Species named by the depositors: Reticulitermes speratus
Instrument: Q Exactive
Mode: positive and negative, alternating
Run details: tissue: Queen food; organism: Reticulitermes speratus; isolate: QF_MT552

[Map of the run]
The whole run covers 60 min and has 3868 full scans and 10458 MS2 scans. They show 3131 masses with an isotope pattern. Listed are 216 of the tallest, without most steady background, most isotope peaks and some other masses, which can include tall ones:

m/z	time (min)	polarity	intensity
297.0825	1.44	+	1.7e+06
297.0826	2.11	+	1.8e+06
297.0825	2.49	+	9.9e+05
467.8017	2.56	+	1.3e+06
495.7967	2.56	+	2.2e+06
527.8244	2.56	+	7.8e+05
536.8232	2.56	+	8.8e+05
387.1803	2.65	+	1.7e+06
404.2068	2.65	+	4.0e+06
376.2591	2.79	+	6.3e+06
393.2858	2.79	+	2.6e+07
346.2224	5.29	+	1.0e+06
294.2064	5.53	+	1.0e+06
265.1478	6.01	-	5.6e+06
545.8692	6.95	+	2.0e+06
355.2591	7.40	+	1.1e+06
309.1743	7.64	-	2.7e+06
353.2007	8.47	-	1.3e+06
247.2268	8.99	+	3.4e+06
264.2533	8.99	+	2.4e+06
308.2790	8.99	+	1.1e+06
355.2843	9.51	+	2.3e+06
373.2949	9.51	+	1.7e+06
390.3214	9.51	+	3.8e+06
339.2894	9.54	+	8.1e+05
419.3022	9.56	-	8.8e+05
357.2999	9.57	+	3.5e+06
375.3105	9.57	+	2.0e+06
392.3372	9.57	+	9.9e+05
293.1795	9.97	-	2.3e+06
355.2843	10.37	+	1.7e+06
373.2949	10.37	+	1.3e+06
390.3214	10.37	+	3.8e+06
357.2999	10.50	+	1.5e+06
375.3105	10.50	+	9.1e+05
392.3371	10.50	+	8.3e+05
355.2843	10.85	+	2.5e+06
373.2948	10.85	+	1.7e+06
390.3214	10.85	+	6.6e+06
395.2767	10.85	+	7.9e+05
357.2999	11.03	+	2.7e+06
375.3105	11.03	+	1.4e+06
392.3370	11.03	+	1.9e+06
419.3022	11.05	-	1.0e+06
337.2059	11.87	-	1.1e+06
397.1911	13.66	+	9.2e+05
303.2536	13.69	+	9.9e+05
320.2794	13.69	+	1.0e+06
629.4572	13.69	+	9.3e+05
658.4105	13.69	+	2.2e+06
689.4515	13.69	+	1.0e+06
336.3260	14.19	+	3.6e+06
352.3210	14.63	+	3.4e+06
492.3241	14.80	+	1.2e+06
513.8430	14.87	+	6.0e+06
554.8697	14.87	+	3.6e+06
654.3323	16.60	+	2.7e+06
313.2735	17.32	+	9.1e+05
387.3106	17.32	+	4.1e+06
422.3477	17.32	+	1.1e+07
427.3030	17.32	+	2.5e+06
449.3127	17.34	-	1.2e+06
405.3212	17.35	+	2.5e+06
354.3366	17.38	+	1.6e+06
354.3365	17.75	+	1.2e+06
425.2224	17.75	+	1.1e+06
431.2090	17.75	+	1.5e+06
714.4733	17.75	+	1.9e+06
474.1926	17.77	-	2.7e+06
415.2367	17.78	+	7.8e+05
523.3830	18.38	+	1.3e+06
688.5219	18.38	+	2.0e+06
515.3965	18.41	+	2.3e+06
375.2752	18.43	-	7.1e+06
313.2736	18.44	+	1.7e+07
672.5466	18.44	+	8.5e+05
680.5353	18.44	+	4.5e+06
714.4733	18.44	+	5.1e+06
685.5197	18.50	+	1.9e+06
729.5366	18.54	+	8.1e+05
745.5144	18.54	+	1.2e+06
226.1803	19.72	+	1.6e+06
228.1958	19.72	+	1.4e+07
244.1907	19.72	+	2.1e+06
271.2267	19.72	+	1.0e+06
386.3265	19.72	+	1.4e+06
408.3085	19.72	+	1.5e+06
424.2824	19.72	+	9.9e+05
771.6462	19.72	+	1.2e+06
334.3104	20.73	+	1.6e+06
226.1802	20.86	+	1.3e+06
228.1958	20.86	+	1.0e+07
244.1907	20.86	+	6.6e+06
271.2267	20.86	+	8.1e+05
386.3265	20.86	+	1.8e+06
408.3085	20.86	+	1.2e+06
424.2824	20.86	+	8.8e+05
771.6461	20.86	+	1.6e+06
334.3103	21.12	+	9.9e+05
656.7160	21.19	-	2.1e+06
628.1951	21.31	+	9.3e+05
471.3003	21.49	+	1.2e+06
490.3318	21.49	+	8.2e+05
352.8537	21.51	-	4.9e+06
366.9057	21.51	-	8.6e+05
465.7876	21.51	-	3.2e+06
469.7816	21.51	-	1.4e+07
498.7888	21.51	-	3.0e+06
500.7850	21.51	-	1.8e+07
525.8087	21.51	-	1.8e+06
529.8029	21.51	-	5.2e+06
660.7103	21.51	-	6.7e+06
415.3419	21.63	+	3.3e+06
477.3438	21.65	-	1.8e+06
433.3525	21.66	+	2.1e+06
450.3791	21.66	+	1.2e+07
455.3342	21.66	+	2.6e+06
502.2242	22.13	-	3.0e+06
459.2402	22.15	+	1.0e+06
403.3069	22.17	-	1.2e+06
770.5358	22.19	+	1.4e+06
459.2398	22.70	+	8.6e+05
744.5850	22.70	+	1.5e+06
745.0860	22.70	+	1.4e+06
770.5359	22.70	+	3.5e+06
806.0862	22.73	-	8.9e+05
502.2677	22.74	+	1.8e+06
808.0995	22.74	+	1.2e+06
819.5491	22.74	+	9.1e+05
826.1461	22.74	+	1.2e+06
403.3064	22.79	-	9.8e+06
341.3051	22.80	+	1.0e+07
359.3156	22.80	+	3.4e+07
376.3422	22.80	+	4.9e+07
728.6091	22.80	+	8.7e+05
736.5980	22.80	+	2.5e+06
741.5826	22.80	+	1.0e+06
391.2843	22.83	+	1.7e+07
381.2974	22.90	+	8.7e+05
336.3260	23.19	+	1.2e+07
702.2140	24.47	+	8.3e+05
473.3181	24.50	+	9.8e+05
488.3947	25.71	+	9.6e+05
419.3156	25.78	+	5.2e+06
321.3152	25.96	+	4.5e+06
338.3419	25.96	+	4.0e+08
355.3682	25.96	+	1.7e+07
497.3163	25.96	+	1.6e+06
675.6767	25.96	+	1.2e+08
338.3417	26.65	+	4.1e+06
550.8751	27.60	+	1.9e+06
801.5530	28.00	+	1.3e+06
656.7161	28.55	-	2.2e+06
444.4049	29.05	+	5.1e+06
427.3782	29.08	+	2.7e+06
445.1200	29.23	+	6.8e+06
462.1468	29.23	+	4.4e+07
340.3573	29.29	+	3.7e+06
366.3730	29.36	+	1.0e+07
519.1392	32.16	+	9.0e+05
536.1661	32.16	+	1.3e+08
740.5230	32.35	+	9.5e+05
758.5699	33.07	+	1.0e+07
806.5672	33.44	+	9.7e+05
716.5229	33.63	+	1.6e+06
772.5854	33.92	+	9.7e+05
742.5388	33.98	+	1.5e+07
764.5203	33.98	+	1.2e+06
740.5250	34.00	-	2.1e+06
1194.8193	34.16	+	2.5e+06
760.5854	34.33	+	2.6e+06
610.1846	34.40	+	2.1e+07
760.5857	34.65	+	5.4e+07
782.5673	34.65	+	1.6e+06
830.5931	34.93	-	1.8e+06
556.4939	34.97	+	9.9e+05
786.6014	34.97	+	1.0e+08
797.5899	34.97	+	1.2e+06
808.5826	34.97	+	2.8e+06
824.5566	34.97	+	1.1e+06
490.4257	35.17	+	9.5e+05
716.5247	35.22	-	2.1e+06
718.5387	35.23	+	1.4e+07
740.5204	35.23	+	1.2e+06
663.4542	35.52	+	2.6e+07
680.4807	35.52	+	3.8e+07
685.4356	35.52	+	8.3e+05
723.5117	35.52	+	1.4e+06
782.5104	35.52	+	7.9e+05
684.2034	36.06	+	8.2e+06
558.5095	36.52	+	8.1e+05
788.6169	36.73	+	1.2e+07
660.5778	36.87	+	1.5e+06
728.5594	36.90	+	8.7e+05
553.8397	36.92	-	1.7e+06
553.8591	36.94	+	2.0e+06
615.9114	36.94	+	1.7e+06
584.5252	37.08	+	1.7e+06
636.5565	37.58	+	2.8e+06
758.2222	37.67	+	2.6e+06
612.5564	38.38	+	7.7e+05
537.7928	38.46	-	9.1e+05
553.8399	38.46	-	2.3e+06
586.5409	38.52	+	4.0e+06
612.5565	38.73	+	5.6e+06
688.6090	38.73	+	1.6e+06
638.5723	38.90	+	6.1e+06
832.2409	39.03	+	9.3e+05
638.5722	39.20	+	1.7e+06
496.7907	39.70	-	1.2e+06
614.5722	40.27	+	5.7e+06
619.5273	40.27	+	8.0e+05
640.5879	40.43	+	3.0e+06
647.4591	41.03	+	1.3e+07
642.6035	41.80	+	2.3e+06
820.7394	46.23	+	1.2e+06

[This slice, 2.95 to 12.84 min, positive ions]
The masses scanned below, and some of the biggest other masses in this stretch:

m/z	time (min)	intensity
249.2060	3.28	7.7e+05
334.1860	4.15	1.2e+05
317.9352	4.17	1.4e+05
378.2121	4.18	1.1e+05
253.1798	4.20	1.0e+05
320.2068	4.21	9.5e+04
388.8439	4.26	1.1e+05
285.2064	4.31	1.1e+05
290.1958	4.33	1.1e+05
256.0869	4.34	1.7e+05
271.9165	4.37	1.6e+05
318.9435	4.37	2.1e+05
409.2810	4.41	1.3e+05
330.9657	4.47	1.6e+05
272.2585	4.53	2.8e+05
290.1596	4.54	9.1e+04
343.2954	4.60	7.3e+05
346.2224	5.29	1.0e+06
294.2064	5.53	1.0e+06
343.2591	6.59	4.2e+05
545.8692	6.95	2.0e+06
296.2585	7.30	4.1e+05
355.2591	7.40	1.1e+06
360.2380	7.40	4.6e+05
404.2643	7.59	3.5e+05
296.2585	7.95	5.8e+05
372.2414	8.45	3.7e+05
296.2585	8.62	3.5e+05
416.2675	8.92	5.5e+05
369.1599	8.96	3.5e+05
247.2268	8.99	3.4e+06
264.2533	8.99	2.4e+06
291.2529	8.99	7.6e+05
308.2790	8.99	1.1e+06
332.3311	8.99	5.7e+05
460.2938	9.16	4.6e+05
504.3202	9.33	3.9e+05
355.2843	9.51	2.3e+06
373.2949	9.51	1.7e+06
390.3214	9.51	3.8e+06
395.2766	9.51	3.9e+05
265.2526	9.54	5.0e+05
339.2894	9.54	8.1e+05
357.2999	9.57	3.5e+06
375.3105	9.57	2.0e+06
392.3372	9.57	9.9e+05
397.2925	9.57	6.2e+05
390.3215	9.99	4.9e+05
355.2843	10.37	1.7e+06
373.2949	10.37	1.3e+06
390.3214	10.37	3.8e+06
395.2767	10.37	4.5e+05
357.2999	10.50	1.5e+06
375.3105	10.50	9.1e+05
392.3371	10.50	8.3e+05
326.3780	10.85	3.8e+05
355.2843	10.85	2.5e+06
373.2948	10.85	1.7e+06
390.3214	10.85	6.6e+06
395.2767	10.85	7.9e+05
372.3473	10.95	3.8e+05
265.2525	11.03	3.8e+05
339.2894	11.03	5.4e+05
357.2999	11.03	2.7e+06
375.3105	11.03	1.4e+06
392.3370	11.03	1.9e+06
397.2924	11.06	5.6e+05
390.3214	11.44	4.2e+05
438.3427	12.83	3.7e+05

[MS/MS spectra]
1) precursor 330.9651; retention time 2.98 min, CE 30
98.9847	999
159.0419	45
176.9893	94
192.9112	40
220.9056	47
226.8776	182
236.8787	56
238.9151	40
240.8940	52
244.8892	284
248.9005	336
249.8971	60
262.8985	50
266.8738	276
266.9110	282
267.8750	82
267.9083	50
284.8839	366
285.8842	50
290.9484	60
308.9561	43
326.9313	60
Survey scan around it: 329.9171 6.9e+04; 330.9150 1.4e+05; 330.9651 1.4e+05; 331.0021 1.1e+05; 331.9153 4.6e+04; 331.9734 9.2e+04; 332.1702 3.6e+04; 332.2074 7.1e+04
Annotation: Reads as inorganic or metal-containing ion. Estimated probability 0.80. The spectrum may be mixed.

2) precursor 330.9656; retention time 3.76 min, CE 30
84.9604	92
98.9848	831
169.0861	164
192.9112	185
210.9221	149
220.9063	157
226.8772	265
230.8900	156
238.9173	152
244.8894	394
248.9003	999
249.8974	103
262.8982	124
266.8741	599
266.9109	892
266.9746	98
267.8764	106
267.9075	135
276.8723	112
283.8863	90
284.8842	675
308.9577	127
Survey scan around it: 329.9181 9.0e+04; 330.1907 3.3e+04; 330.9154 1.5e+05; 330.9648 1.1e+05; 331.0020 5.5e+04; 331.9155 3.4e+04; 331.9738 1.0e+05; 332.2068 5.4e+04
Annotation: Reads as inorganic or metal-containing ion. Estimated probability 0.80. The spectrum may be mixed.

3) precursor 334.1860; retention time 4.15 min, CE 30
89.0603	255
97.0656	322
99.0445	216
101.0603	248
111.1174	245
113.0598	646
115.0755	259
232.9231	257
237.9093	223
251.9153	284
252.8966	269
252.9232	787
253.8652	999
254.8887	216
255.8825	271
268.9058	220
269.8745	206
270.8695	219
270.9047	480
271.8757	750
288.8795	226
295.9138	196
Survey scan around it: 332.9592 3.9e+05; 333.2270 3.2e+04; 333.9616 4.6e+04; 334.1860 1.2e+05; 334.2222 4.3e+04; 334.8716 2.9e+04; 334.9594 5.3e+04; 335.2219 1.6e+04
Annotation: Best ion formula, uncertain: C15H28NO7+. This spectrum alone may not be enough to confirm it. Much of the strong signal is not assigned to this ion. The spectrum may be mixed.

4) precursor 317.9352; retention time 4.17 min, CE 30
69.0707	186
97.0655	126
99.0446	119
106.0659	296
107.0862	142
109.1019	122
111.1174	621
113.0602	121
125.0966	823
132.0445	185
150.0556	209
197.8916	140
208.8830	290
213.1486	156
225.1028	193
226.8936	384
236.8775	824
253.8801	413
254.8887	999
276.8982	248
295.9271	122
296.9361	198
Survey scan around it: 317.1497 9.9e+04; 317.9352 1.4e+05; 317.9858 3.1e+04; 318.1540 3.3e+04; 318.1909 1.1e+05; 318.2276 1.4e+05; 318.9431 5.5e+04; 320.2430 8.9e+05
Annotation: No formula scored well. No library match. The spectrum may be mixed.

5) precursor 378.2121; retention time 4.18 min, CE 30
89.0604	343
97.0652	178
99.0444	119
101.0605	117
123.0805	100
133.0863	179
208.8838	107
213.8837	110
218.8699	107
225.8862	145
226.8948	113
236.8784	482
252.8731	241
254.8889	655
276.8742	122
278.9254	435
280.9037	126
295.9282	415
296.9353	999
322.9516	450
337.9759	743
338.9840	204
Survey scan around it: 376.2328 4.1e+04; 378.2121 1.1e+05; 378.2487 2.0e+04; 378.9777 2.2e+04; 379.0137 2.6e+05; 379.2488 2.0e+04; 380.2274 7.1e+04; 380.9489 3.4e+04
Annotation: No formula scored well. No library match.

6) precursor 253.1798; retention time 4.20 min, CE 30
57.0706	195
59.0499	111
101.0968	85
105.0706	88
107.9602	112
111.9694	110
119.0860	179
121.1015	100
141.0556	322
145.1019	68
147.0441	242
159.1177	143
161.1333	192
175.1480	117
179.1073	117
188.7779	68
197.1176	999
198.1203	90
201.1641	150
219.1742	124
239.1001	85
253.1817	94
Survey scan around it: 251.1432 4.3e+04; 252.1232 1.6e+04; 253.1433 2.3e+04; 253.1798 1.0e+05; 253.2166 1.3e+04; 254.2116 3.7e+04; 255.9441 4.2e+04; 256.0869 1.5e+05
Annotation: Likely formula C15H24O3 ([M+H]+, ion C15H25O3+). Estimated probability 0.95.
Peaks: 57.0706: C4H9+; 59.0499: C3H7O+; 101.0968: C6H13O+; 105.0706: C8H9+; 119.0860: C9H11+; 121.1015: C9H13+; 141.0556: C7H9O3+; 159.1177: C12H15+; 161.1333: C12H17+; 175.1480: C13H19+; 179.1073: C11H15O2+; 197.1176: C11H17O3+; 253.1817: precursor

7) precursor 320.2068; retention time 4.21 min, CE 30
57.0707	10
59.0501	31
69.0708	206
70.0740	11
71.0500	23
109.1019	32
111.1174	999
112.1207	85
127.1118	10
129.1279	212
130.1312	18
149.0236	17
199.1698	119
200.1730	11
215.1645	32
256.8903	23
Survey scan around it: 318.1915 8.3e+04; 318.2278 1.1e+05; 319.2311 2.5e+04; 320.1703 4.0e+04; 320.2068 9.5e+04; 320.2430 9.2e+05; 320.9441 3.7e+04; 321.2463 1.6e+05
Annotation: Likely formula C15H26O6 ([M+NH4]+, ion C15H30NO6+). Estimated probability 0.78. The spectrum may be mixed.
Peaks: 69.0708: C5H9+; 111.1174: C8H15+; 129.1279: C8H17O+; 199.1698: C12H23O2+

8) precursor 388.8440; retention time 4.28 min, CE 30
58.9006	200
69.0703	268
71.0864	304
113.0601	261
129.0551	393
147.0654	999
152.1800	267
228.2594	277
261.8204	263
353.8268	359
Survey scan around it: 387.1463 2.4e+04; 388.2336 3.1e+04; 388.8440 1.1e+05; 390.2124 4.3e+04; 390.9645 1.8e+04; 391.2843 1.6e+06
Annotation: No formula scored well. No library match.

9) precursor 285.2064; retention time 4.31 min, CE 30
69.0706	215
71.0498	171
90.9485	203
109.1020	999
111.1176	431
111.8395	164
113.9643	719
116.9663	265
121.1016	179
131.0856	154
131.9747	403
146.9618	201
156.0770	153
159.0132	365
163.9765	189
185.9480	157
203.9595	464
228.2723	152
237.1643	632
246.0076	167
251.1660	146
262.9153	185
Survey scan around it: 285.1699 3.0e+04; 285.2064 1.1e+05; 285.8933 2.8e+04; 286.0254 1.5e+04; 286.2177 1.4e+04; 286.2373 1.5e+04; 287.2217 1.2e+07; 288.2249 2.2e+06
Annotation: No formula scored well. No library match.

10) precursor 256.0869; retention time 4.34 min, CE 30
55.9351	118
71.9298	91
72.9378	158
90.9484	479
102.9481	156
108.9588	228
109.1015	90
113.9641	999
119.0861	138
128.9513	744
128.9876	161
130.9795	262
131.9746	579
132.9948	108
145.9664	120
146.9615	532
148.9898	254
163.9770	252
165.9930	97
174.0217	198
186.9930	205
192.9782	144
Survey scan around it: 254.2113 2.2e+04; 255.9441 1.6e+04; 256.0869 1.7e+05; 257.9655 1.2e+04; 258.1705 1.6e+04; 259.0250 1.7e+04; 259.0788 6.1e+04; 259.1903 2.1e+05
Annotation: Likely iron adduct ion: FeC10H20N2O2+. Estimated probability 0.95.

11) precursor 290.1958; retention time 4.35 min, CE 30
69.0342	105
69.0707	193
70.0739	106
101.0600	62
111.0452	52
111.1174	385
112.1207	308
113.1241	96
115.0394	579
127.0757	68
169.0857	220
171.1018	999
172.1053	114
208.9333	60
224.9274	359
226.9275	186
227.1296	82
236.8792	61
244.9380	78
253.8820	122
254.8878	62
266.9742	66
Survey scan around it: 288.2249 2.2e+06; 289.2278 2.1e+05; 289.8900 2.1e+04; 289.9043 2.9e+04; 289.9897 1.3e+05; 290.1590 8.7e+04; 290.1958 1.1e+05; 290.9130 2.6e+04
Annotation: Ranked ion formulas (unconfirmed): C14H28NO5+ 0.12. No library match. The spectrum may be mixed.

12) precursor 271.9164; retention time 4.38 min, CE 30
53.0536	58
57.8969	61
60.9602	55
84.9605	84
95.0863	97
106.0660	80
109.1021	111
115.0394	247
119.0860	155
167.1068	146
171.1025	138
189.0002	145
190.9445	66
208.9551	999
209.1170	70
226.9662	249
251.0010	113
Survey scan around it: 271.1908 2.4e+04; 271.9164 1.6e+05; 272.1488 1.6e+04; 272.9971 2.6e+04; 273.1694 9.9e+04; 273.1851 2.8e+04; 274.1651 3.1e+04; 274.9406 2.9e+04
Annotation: No formula scored well. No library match.

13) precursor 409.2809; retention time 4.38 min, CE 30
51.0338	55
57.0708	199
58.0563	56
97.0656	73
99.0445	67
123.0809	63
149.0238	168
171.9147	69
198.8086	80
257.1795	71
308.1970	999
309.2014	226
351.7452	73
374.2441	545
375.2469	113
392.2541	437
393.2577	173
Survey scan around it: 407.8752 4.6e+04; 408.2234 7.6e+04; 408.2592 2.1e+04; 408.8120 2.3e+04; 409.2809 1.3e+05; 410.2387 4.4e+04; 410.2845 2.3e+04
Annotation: Best ion formula, uncertain: C21H37N4O4+. Estimated probability 0.57.
Peaks: 57.0708: C4H9+; 97.0656: C6H9O+; 99.0445: C5H7O2+; 123.0809: C8H11O+; 149.0238: C8H5O3+; 308.1970: C16H26N3O3+; 374.2441: C21H32N3O3+

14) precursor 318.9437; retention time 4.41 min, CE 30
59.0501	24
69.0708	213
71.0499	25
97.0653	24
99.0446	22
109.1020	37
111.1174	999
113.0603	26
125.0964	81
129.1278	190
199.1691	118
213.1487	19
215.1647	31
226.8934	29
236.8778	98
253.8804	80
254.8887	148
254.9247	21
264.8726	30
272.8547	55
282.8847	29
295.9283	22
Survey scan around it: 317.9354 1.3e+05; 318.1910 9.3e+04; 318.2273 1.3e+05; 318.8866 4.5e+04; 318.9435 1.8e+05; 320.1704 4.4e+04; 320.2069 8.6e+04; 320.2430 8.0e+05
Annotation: No formula scored well. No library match. The spectrum may be mixed.

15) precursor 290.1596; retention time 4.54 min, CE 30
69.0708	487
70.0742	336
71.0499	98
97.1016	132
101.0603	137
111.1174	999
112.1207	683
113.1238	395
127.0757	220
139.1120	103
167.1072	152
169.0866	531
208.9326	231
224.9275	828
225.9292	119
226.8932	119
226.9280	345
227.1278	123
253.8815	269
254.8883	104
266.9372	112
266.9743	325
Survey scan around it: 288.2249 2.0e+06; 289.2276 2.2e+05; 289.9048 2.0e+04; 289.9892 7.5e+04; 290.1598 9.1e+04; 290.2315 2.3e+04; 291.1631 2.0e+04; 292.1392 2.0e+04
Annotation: Best ion formula, uncertain: C13H24NO6+. This spectrum alone may not be enough to confirm it. Much of the strong signal is not assigned to this ion. The spectrum may be mixed.

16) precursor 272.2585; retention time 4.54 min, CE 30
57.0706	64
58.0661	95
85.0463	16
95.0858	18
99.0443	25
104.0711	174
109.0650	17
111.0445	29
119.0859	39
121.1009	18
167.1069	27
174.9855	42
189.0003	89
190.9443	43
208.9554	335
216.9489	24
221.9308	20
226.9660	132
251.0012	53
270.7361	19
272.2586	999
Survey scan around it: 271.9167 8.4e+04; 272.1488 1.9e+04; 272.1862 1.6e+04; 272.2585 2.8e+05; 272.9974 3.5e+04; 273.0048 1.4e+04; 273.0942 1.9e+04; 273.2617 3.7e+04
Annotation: Best ion formula, uncertain: C16H34NO2+.

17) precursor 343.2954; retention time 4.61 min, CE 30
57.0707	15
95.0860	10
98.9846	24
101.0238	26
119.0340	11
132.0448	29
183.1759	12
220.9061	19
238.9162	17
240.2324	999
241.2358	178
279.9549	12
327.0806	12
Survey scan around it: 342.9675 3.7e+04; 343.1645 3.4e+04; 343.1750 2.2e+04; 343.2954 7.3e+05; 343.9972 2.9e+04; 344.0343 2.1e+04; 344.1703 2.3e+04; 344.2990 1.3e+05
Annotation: The ion is C19H39N2O3+. Estimated probability 1.00.
Peaks: 240.2324: C15H30NO+

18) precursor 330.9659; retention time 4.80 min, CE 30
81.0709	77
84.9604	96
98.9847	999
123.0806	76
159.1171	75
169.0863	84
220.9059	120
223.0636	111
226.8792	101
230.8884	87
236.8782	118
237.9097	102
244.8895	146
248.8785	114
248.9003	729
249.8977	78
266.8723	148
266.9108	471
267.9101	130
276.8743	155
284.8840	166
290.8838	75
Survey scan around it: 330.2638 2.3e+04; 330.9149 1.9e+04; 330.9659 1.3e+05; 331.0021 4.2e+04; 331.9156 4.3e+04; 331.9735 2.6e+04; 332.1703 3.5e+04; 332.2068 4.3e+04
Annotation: Reads as inorganic or metal-containing ion. Estimated probability 0.80.

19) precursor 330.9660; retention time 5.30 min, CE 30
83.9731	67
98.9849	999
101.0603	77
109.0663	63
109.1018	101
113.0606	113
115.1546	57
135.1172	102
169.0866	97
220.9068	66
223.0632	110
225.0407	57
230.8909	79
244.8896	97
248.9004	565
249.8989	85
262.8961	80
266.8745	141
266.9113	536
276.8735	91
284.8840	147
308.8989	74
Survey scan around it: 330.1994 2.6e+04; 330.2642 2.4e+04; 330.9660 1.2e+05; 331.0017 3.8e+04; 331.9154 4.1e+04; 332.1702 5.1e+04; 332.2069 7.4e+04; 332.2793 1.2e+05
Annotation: Reads as inorganic or metal-containing ion. Estimated probability 0.80.

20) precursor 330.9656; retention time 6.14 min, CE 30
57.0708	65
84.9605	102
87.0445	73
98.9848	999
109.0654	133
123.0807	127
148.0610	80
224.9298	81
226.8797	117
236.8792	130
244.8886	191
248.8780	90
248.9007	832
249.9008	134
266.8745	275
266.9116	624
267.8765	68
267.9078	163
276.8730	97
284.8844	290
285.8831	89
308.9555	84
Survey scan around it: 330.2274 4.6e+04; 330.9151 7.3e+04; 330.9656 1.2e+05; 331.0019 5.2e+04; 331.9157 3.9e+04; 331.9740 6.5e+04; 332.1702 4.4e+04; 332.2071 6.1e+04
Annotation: Reads as inorganic or metal-containing ion. Estimated probability 0.80. The spectrum may be mixed.

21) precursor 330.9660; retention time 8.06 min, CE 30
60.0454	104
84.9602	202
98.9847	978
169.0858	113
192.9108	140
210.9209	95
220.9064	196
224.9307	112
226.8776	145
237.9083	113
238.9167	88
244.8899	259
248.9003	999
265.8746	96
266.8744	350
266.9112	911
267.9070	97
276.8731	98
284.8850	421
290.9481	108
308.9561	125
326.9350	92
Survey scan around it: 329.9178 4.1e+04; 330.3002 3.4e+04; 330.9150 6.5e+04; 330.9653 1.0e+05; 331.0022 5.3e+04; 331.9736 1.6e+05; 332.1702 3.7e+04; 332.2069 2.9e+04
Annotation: Reads as inorganic or metal-containing ion. Estimated probability 0.80. The spectrum may be mixed.

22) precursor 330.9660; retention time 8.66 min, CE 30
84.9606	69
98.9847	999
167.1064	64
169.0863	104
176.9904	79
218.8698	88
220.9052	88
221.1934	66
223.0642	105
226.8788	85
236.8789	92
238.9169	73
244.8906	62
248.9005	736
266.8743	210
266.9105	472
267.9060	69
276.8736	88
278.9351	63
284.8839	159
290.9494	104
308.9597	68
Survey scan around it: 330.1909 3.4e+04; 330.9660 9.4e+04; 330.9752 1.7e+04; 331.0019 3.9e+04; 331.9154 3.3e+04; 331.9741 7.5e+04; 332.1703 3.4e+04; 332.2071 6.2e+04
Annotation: Reads as inorganic or metal-containing ion. Estimated probability 0.80. The spectrum may be mixed.

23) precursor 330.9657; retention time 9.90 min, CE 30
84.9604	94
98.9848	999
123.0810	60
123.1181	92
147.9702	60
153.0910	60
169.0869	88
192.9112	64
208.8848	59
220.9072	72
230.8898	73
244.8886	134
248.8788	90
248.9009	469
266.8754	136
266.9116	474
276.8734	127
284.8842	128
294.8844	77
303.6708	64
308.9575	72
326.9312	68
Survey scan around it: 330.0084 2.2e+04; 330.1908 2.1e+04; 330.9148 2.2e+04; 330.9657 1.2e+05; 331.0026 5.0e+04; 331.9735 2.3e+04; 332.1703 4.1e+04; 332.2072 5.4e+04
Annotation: Reads as inorganic or metal-containing ion. Estimated probability 0.80.

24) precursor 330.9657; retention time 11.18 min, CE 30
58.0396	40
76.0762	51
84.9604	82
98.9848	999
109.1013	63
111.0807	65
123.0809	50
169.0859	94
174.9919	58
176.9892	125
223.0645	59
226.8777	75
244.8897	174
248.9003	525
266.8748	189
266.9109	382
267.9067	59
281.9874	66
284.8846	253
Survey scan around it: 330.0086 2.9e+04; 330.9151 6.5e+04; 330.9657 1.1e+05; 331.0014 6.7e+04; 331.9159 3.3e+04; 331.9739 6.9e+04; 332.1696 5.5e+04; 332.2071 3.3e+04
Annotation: Reads as inorganic or metal-containing ion. Estimated probability 0.80. The spectrum may be mixed.

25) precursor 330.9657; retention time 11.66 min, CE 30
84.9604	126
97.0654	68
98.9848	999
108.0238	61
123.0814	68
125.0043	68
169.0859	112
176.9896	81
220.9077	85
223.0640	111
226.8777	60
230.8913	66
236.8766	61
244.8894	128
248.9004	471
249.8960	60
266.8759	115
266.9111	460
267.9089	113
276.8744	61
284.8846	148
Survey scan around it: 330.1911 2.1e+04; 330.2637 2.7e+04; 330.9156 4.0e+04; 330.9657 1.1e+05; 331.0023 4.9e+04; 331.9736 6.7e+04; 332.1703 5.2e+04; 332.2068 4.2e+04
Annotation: Reads as inorganic or metal-containing ion. Estimated probability 0.80. The spectrum may be mixed.

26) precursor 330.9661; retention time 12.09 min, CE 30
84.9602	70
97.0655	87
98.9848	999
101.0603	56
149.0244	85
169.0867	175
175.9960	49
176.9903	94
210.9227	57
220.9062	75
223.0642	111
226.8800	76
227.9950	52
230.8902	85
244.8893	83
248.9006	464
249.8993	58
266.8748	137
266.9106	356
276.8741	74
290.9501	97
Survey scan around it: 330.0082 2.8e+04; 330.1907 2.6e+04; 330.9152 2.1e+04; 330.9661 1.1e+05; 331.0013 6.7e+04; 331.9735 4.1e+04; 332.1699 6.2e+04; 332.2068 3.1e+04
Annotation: Reads as inorganic or metal-containing ion. Estimated probability 0.80. The spectrum may be mixed.

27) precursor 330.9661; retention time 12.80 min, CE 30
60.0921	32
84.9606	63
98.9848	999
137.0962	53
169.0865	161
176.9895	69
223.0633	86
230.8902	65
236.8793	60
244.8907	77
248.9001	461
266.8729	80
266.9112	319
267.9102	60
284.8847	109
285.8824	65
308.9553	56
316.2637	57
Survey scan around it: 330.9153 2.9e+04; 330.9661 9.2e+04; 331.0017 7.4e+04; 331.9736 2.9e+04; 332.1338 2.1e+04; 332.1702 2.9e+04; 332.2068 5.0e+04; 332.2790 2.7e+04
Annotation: Reads as inorganic or metal-containing ion. Estimated probability 0.80. The spectrum may be mixed.

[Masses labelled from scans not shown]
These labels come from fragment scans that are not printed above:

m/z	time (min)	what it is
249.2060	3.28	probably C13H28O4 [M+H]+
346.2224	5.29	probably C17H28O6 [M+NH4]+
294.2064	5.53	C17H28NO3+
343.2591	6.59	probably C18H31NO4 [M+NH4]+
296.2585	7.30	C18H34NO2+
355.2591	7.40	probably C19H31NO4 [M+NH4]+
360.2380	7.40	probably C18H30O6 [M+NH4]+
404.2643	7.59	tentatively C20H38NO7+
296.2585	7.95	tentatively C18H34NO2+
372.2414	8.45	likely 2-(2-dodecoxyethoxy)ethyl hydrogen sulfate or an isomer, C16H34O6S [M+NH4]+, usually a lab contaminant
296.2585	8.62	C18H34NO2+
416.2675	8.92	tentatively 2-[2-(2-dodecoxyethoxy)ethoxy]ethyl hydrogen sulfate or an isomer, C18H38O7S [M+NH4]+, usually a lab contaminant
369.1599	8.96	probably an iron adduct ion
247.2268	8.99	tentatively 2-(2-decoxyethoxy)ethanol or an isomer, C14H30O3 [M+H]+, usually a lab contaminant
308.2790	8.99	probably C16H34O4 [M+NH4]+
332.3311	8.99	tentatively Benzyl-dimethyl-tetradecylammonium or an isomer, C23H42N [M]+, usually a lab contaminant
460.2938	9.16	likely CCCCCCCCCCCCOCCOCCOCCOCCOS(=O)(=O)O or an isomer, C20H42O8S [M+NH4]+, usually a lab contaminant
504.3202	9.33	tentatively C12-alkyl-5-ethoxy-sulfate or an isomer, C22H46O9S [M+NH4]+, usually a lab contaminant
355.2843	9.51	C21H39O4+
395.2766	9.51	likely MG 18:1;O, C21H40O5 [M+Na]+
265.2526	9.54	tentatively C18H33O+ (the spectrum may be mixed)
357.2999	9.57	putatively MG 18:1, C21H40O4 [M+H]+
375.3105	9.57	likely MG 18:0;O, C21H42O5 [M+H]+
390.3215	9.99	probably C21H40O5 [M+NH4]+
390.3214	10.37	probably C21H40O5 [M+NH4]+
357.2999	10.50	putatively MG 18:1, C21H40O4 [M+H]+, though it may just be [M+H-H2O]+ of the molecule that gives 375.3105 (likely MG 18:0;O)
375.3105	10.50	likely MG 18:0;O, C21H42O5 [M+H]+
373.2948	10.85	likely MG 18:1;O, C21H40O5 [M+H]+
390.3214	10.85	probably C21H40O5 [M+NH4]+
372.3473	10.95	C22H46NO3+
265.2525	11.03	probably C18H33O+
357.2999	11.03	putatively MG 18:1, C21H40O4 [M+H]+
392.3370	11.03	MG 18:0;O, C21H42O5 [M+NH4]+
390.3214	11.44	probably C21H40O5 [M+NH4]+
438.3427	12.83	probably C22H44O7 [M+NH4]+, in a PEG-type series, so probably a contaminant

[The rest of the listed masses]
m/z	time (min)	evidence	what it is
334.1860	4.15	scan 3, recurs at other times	tentatively C15H28NO7+ (the spectrum may be mixed) (perhaps background, or a peak's tail)
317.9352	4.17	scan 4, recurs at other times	unassigned (perhaps background, or a peak's tail)
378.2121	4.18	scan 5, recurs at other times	unassigned (perhaps background, or a peak's tail)
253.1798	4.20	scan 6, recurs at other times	probably C15H24O3 [M+H]+ (perhaps background, or a peak's tail)
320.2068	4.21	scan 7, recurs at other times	probably C15H26O6 [M+NH4]+ (the spectrum may be mixed) (perhaps background, or a peak's tail)
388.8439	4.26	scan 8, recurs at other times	unassigned (perhaps background, or a peak's tail)
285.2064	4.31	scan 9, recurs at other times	unassigned (perhaps background, or a peak's tail)
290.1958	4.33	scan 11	unassigned
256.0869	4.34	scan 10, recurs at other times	probably an iron adduct ion (perhaps background, or a peak's tail)
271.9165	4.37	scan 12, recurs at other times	unassigned (perhaps background, or a peak's tail)
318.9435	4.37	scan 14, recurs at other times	unassigned (perhaps background, or a peak's tail)
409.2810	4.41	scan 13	tentatively C21H37N4O4+
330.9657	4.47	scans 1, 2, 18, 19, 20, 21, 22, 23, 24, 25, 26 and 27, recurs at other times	probably an inorganic or metal-containing ion (perhaps background, or a peak's tail)
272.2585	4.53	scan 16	tentatively C16H34NO2+
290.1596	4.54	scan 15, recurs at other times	tentatively C13H24NO6+ (the spectrum may be mixed) (perhaps background, or a peak's tail)
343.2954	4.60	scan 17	C19H39N2O3+
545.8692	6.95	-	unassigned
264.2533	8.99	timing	probably [M+NH4]+ of the molecule that gives 247.2268 (tentatively 2-(2-decoxyethoxy)ethanol or an isomer), usually a lab contaminant
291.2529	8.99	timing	probably [M+H]+ of the molecule that gives 308.2790 (C16H34O4)
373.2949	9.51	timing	probably [M+H]+ of the molecule that gives 395.2766 (likely MG 18:1;O)
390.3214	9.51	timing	probably [M+NH4]+ of the molecule that gives 395.2766 (likely MG 18:1;O)
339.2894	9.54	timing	probably [M+H-H2O]+ of the molecule that gives 357.2999 (putatively MG 18:1)
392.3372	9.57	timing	probably [M+NH4]+ of the molecule that gives 375.3105 (likely MG 18:0;O)
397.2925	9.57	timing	probably [M+Na]+ of the molecule that gives 375.3105 (likely MG 18:0;O)
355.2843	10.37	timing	probably [M+H-H2O]+ of the molecule that gives 390.3214 (C21H40O5)
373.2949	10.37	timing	probably [M+H]+ of the molecule that gives 390.3214 (C21H40O5)
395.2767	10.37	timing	probably [M+Na]+ of the molecule that gives 390.3214 (C21H40O5)
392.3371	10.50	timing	probably [M+NH4]+ of the molecule that gives 375.3105 (likely MG 18:0;O)
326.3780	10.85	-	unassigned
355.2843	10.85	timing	probably [M+H-H2O]+ of the molecule that gives 373.2948 (likely MG 18:1;O)
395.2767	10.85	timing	probably [M+Na]+ of the molecule that gives 373.2948 (likely MG 18:1;O)
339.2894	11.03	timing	probably [M+H-H2O]+ of the molecule that gives 357.2999 (putatively MG 18:1)
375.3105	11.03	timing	probably [M+H]+ of the molecule that gives 392.3370 (MG 18:0;O)
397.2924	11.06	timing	probably [M+Na]+ of the molecule that gives 392.3370 (MG 18:0;O)

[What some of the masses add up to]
- At 8.99 min, 2 masses probably come from one molecule, tentatively 2-(2-decoxyethoxy)ethanol or an isomer (C14H30O3), usually a lab contaminant: 247.2268 [M+H]+ and 264.2533 [M+NH4]+.
- At 8.99 min, 2 masses probably come from one molecule, C16H34O4: 308.2790 [M+NH4]+ and 291.2529 [M+H]+.
- At 9.51 min, 3 masses probably come from one molecule, likely MG 18:1;O (C21H40O5): 395.2766 [M+Na]+, 373.2949 [M+H]+ and 390.3214 [M+NH4]+.
- At 9.57 min, 2 masses probably come from one molecule, putatively MG 18:1 (C21H40O4): 357.2999 [M+H]+ and 339.2894 [M+H-H2O]+.
- At 9.57 min, 3 masses probably come from one molecule, likely MG 18:0;O (C21H42O5): 375.3105 [M+H]+, 397.2925 [M+Na]+ and 392.3372 [M+NH4]+.
- At 10.37 min, 4 masses probably come from one molecule, C21H40O5: 390.3214 [M+NH4]+, 373.2949 [M+H]+, 395.2767 [M+Na]+ and 355.2843 [M+H-H2O]+.
- At 10.50 min, 2 masses probably come from one molecule, likely MG 18:0;O (C21H42O5): 375.3105 [M+H]+ and 392.3371 [M+NH4]+.
- At 10.85 min, 3 masses probably come from one molecule, likely MG 18:1;O (C21H40O5): 373.2948 [M+H]+, 395.2767 [M+Na]+ and 355.2843 [M+H-H2O]+.
- At 11.03 min, 2 masses probably come from one molecule, putatively MG 18:1 (C21H40O4): 357.2999 [M+H]+ and 339.2894 [M+H-H2O]+.
- At 11.03 min, 3 masses probably come from one molecule, MG 18:0;O (C21H42O5): 392.3370 [M+NH4]+, 375.3105 [M+H]+ and 397.2924 [M+Na]+.